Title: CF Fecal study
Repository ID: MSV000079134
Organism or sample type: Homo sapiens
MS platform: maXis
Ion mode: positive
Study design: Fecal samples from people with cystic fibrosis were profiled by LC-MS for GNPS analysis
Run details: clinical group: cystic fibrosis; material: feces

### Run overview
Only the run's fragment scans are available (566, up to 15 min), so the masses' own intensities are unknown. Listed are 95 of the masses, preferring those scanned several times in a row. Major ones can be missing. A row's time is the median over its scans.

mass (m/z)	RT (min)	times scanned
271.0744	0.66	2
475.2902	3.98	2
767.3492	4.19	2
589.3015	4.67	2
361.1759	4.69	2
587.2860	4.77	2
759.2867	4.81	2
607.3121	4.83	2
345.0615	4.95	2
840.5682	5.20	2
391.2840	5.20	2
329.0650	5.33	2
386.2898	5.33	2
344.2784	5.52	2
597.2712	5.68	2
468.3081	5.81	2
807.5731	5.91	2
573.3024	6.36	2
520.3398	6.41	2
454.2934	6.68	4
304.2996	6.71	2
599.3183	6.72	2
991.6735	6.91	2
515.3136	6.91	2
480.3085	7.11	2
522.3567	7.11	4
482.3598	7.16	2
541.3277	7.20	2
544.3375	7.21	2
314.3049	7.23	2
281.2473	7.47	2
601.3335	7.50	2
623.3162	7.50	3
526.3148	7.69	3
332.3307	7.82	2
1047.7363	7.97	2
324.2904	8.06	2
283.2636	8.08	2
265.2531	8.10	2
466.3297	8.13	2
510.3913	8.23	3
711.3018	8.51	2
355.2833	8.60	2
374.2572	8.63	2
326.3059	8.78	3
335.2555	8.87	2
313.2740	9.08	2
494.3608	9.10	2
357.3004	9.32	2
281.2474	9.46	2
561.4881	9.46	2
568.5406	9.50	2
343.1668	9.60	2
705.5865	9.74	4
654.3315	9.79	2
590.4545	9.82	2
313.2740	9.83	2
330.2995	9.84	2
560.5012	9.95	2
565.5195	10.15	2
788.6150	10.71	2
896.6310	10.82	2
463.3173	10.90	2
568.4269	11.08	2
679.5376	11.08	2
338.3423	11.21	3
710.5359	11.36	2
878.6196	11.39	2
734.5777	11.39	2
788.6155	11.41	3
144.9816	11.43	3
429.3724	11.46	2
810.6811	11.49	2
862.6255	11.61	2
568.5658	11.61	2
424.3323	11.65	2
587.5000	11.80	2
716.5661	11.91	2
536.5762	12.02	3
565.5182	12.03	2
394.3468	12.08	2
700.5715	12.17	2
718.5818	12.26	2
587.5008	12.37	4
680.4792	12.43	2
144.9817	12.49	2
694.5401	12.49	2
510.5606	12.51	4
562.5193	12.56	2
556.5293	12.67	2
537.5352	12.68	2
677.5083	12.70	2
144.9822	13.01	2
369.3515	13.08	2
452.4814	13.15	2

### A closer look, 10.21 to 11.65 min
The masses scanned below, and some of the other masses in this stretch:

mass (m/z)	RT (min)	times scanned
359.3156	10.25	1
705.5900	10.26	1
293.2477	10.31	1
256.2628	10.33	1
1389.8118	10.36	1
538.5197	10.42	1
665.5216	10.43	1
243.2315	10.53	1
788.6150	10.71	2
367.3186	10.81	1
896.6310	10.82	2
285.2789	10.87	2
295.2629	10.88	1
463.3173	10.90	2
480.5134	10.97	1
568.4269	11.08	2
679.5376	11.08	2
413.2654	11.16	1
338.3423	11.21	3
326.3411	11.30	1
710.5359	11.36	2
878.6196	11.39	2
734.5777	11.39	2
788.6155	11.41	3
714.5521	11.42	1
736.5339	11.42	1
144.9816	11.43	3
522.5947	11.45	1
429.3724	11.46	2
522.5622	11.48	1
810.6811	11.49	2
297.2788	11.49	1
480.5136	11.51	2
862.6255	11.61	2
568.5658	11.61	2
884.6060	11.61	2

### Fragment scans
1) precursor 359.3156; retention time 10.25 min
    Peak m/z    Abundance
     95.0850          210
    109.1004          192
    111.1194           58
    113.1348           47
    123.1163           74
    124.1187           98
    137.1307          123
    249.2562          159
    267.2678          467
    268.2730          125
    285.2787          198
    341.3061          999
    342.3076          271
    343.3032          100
Neutral losses: H2O to 341.3061. Probably MG 18:0, C21H42O4, as [M+H]+.

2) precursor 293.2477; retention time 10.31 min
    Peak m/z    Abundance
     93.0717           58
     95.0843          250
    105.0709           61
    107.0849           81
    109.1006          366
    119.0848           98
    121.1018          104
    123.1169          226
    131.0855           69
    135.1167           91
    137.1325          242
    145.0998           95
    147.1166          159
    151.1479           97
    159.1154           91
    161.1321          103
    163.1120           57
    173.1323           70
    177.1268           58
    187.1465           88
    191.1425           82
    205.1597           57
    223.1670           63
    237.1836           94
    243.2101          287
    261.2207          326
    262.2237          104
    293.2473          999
Neutral losses: CH4O to 261.2207, C4H8 to 237.1836. Tentatively the lipid FA 18:3 methyl ester (C19H32O2, [M+H]+).

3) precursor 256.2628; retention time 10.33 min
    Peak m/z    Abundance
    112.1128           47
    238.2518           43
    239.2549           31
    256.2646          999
Neutral losses: H2O to 238.2518. Ion C16H34NO+, likely [M+H]+ of C16H33NO; structure open.
Chance of each structure for C16H33NO [M+H]+:
- 1-decyl-3-methylpiperidin-3-ol, CCCCCCCCCCN1CCCC(C)(O)C1, p=0.07
- 1-decyl-1-oxidoazepan-1-ium, CCCCCCCCCC[N+]1([O-])CCCCCC1, p=0.06
- other, p=0.87

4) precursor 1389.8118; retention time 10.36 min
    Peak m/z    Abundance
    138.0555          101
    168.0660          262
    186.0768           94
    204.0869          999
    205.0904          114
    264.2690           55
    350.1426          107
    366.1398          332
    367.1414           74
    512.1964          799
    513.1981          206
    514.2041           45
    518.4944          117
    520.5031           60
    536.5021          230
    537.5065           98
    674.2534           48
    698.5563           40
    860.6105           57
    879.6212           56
Tentatively Fuc-GA1 t18:0/16:1, CCCCCCC=CCCCCCCCC(=O)NC(COC1OC(CO)C(OC2OC(CO)C(OC3OC(CO)C(O)C(OC4OC(CO)C(O)C(O)C4OC4OC(C)C(O)C(O)C4O)C3NC(C)=O)C(O)C2O)C(O)C1O)C(O)C(O)CCCCCCCCCCCCCC or a related isomer (C66H120N2O28, [M+H]+). Likely class: Sphingolipids.
Chance of each structure for C66H120N2O28 [M+H]+:
- Fuc-GA1 t18:0/16:1, CCCCCCC=CCCCCCCCC(=O)NC(COC1OC(CO)C(OC2OC(CO)C(OC3OC(CO)C(O)C(OC4OC(CO)C(O)C(O)C4OC4OC(C)C(O)C(O)C4O)C3NC(C)=O)C(O)C2O)C(O)C1O)C(O)C(O)CCCCCCCCCCCCCC, p=0.15
- other, p=0.85

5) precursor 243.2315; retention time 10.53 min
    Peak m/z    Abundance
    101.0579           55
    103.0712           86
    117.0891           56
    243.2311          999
Best ion formula, uncertain: C15H31O2+. A better scan would help confirm this.

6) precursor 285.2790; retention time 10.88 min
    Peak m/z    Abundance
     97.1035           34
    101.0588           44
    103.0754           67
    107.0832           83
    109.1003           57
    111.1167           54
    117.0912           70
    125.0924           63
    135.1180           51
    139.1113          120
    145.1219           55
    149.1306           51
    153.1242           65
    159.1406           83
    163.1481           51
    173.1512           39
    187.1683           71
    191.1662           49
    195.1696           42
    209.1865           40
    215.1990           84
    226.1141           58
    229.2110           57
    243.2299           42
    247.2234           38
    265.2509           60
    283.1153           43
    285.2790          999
Tentatively the lipid FA 17:0 methyl ester (C18H36O2, [M+H]+).

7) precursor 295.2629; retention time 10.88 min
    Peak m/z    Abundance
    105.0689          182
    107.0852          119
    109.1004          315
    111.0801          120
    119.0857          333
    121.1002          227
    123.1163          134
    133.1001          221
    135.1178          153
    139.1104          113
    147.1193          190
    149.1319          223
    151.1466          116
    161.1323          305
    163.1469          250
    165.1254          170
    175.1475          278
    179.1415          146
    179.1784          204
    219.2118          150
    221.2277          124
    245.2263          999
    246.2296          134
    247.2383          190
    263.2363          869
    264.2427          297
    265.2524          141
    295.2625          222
Neutral losses: CH2O to 265.2524, CH4O to 263.2363. Ion C19H35O2+, likely [M+H]+ of C19H34O2; structure open. Likely class: Fatty Acyls.

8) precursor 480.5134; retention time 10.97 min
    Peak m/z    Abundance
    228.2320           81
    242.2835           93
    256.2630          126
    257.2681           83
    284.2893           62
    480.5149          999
Ion C32H66NO+, likely [M+H]+ of C32H65NO; structure open.
Chance of each structure for C32H65NO [M+H]+:
- N-hexadecylhexadecanamide, CCCCCCCCCCCCCCCCNC(=O)CCCCCCCCCCCCCCC, p=0.43
- N-tetradecyloctadecanamide, CCCCCCCCCCCCCCCCCC(=O)NCCCCCCCCCCCCCC, p=0.12
- N-octadecyltetradecanamide, CCCCCCCCCCCCCCCCCCNC(=O)CCCCCCCCCCCCC, p=0.09
- 2-ethyl-N-hexadecyltetradecanamide, CCCCCCCCCCCCCCCCNC(=O)C(CC)CCCCCCCCCCCC, p=0.05
- other, p=0.31

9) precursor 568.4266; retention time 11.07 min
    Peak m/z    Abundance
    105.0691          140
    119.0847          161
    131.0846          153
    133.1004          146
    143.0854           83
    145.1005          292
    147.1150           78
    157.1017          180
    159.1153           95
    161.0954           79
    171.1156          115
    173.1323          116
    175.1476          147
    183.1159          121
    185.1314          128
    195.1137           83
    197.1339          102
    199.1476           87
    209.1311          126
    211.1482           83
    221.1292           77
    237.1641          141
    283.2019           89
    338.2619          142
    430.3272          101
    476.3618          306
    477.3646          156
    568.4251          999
Neutral losses: C3H9NO2 to 477.3646. Low-mass fragments fit 173.1323 C13H17+, 157.1017 C12H13+, 145.1005 C11H13+, 143.0854 C11H11+. Formula: undetermined. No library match.

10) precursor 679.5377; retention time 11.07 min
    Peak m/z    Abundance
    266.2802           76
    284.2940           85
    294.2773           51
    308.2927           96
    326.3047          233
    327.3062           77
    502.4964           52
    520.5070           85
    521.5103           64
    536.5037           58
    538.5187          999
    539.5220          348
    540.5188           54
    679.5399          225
Neutral losses: C2H8NO4P to 538.5187. Tentatively the lipid PE-Cer 34:0;O3 (C36H75N2O7P, [M+H]+).

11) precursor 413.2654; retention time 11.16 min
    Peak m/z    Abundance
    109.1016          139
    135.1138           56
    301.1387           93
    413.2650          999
Ion C24H38NaO4+, likely [M+Na]+ of C24H38O4; structure open. Likely class: Benzene and substituted derivatives.

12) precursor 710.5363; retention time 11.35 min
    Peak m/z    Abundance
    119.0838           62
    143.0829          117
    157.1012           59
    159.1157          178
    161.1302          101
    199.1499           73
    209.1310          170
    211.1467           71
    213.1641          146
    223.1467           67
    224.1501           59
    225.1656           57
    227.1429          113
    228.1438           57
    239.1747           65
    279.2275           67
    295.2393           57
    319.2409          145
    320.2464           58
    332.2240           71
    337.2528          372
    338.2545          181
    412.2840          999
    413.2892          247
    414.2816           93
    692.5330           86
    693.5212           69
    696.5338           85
Ion C44H72NO6+, likely [M+H]+ of C44H71NO6; structure open. Likely class: Steroids and steroid derivatives. A better scan would help confirm this.
Chance of each structure for C44H71NO6 [M+H]+:
- CCCCCC=CCC=CCC=CCCCCC(=O)OC1CCC2(C)C(CCC3C2CC(O)C2(C)C(C(C)CCC(=O)NCC(=O)O)CCC32)C1 (in silico), p=0.13
- other, p=0.87

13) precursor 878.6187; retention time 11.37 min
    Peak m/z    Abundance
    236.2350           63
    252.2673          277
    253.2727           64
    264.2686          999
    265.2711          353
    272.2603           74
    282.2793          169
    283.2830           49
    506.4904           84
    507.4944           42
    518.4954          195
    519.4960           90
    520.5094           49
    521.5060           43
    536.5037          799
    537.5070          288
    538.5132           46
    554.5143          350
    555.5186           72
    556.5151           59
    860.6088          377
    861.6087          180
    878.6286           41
Neutral losses: H2O to 860.6088, C12H20O10 to 554.5143. Tentatively the lipid Hex2Cer 34:1;O3 (C46H87NO14, [M+H]+).

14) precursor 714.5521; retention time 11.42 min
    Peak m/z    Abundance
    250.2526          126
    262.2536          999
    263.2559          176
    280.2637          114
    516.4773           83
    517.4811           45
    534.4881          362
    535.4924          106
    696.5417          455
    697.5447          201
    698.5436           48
Neutral losses: H2O to 696.5417, C6H12O6 to 534.4881. Tentatively the lipid HexCer 34:2;O3 (C40H75NO9, [M+H]+).

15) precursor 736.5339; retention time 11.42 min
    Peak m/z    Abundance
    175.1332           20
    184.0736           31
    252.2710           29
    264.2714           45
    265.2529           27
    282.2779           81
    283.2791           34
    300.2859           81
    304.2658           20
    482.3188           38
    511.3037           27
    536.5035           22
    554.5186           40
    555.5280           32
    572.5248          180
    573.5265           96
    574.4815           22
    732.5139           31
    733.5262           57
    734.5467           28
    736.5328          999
Comes out with scan 14, and the two masses fit one molecule, C40H75NO9, as [M+H]+ there and [M+Na]+ here. Neutral losses: C6H10O5 to 574.4815. Tentatively the lipid HexCer 34:2;O3 (C40H75NO9, [M+Na]+). Another ion of the same compound would help confirm this.

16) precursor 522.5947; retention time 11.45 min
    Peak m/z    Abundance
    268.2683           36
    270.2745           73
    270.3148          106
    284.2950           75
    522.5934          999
Best ion formula, uncertain: C36H76N+. A better scan would help confirm this.

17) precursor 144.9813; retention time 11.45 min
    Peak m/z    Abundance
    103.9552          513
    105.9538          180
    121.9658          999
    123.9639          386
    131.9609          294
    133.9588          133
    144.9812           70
Likely inorganic or metal-containing ion.

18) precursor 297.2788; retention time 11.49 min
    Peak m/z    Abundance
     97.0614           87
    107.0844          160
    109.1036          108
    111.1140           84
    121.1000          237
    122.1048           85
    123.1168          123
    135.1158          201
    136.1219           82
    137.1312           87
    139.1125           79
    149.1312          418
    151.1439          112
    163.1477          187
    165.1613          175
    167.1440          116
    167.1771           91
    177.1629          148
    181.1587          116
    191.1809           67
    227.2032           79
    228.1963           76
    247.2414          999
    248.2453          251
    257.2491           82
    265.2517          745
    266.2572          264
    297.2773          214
Neutral losses: CH4O to 265.2517. Ion C19H37O2+, likely [M+H]+ of C19H36O2; structure open. Likely class: Fatty Acyls.

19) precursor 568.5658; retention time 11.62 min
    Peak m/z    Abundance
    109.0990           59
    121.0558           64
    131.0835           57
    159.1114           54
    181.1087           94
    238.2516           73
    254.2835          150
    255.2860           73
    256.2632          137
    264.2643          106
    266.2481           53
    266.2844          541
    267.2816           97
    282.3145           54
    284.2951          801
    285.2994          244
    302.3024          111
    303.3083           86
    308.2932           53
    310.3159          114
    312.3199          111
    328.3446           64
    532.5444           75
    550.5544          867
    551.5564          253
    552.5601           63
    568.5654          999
Neutral losses: H2O to 550.5544. Probably Cer 36:0;O2, C36H73NO3, as [M+H]+.

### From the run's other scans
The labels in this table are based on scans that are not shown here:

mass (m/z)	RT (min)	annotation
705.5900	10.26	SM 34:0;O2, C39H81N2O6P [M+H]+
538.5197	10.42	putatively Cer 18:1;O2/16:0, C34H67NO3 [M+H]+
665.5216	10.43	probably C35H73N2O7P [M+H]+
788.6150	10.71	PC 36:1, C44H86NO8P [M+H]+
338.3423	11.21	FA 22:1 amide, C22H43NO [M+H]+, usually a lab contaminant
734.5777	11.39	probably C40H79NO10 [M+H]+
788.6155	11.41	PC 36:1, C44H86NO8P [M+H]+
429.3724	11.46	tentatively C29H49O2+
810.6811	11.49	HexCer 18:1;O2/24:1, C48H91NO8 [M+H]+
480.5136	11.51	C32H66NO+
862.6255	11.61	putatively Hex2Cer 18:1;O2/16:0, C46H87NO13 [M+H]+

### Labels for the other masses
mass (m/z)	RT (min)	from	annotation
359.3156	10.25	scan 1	likely MG 18:0, C21H42O4 [M+H]+
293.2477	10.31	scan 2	tentatively FA 18:3 methyl ester, C19H32O2 [M+H]+
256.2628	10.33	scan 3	probably C16H33NO [M+H]+
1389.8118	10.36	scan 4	tentatively Fuc-GA1 t18:0/16:1 or an isomer, C66H120N2O28 [M+H]+
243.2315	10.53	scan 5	tentatively C15H31O2+
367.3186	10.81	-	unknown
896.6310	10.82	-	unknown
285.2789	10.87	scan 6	tentatively FA 17:0 methyl ester, C18H36O2 [M+H]+
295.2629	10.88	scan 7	probably C19H34O2 [M+H]+
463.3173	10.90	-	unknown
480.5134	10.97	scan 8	probably C32H65NO [M+H]+
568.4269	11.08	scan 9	unknown
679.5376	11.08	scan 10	tentatively PE-Cer 34:0;O3, C36H75N2O7P [M+H]+
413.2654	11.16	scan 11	probably C24H38O4 [M+Na]+
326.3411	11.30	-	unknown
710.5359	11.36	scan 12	probably C44H71NO6 [M+H]+
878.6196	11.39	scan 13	tentatively Hex2Cer 34:1;O3, C46H87NO14 [M+H]+
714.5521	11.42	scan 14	tentatively HexCer 34:2;O3, C40H75NO9 [M+H]+
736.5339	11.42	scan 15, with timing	probably [M+Na]+ of the molecule that gives 714.5521 (tentatively HexCer 34:2;O3)
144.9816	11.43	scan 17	probably an inorganic or metal-containing ion
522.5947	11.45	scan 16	tentatively C36H76N+
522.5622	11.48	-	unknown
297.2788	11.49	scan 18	probably C19H36O2 [M+H]+
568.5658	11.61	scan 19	likely Cer 36:0;O2, C36H73NO3 [M+H]+
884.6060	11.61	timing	probably [M+Na]+ of the molecule that gives 862.6255 (putatively Hex2Cer 18:1;O2/16:0)

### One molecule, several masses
- At 11.42 min, 2 masses probably come from one molecule, tentatively HexCer 34:2;O3 (C40H75NO9): 714.5521 [M+H]+ and 736.5339 [M+Na]+.
- At 11.61 min, 2 masses probably come from one molecule, putatively Hex2Cer 18:1;O2/16:0 (C46H87NO13): 862.6255 [M+H]+ and 884.6060 [M+Na]+.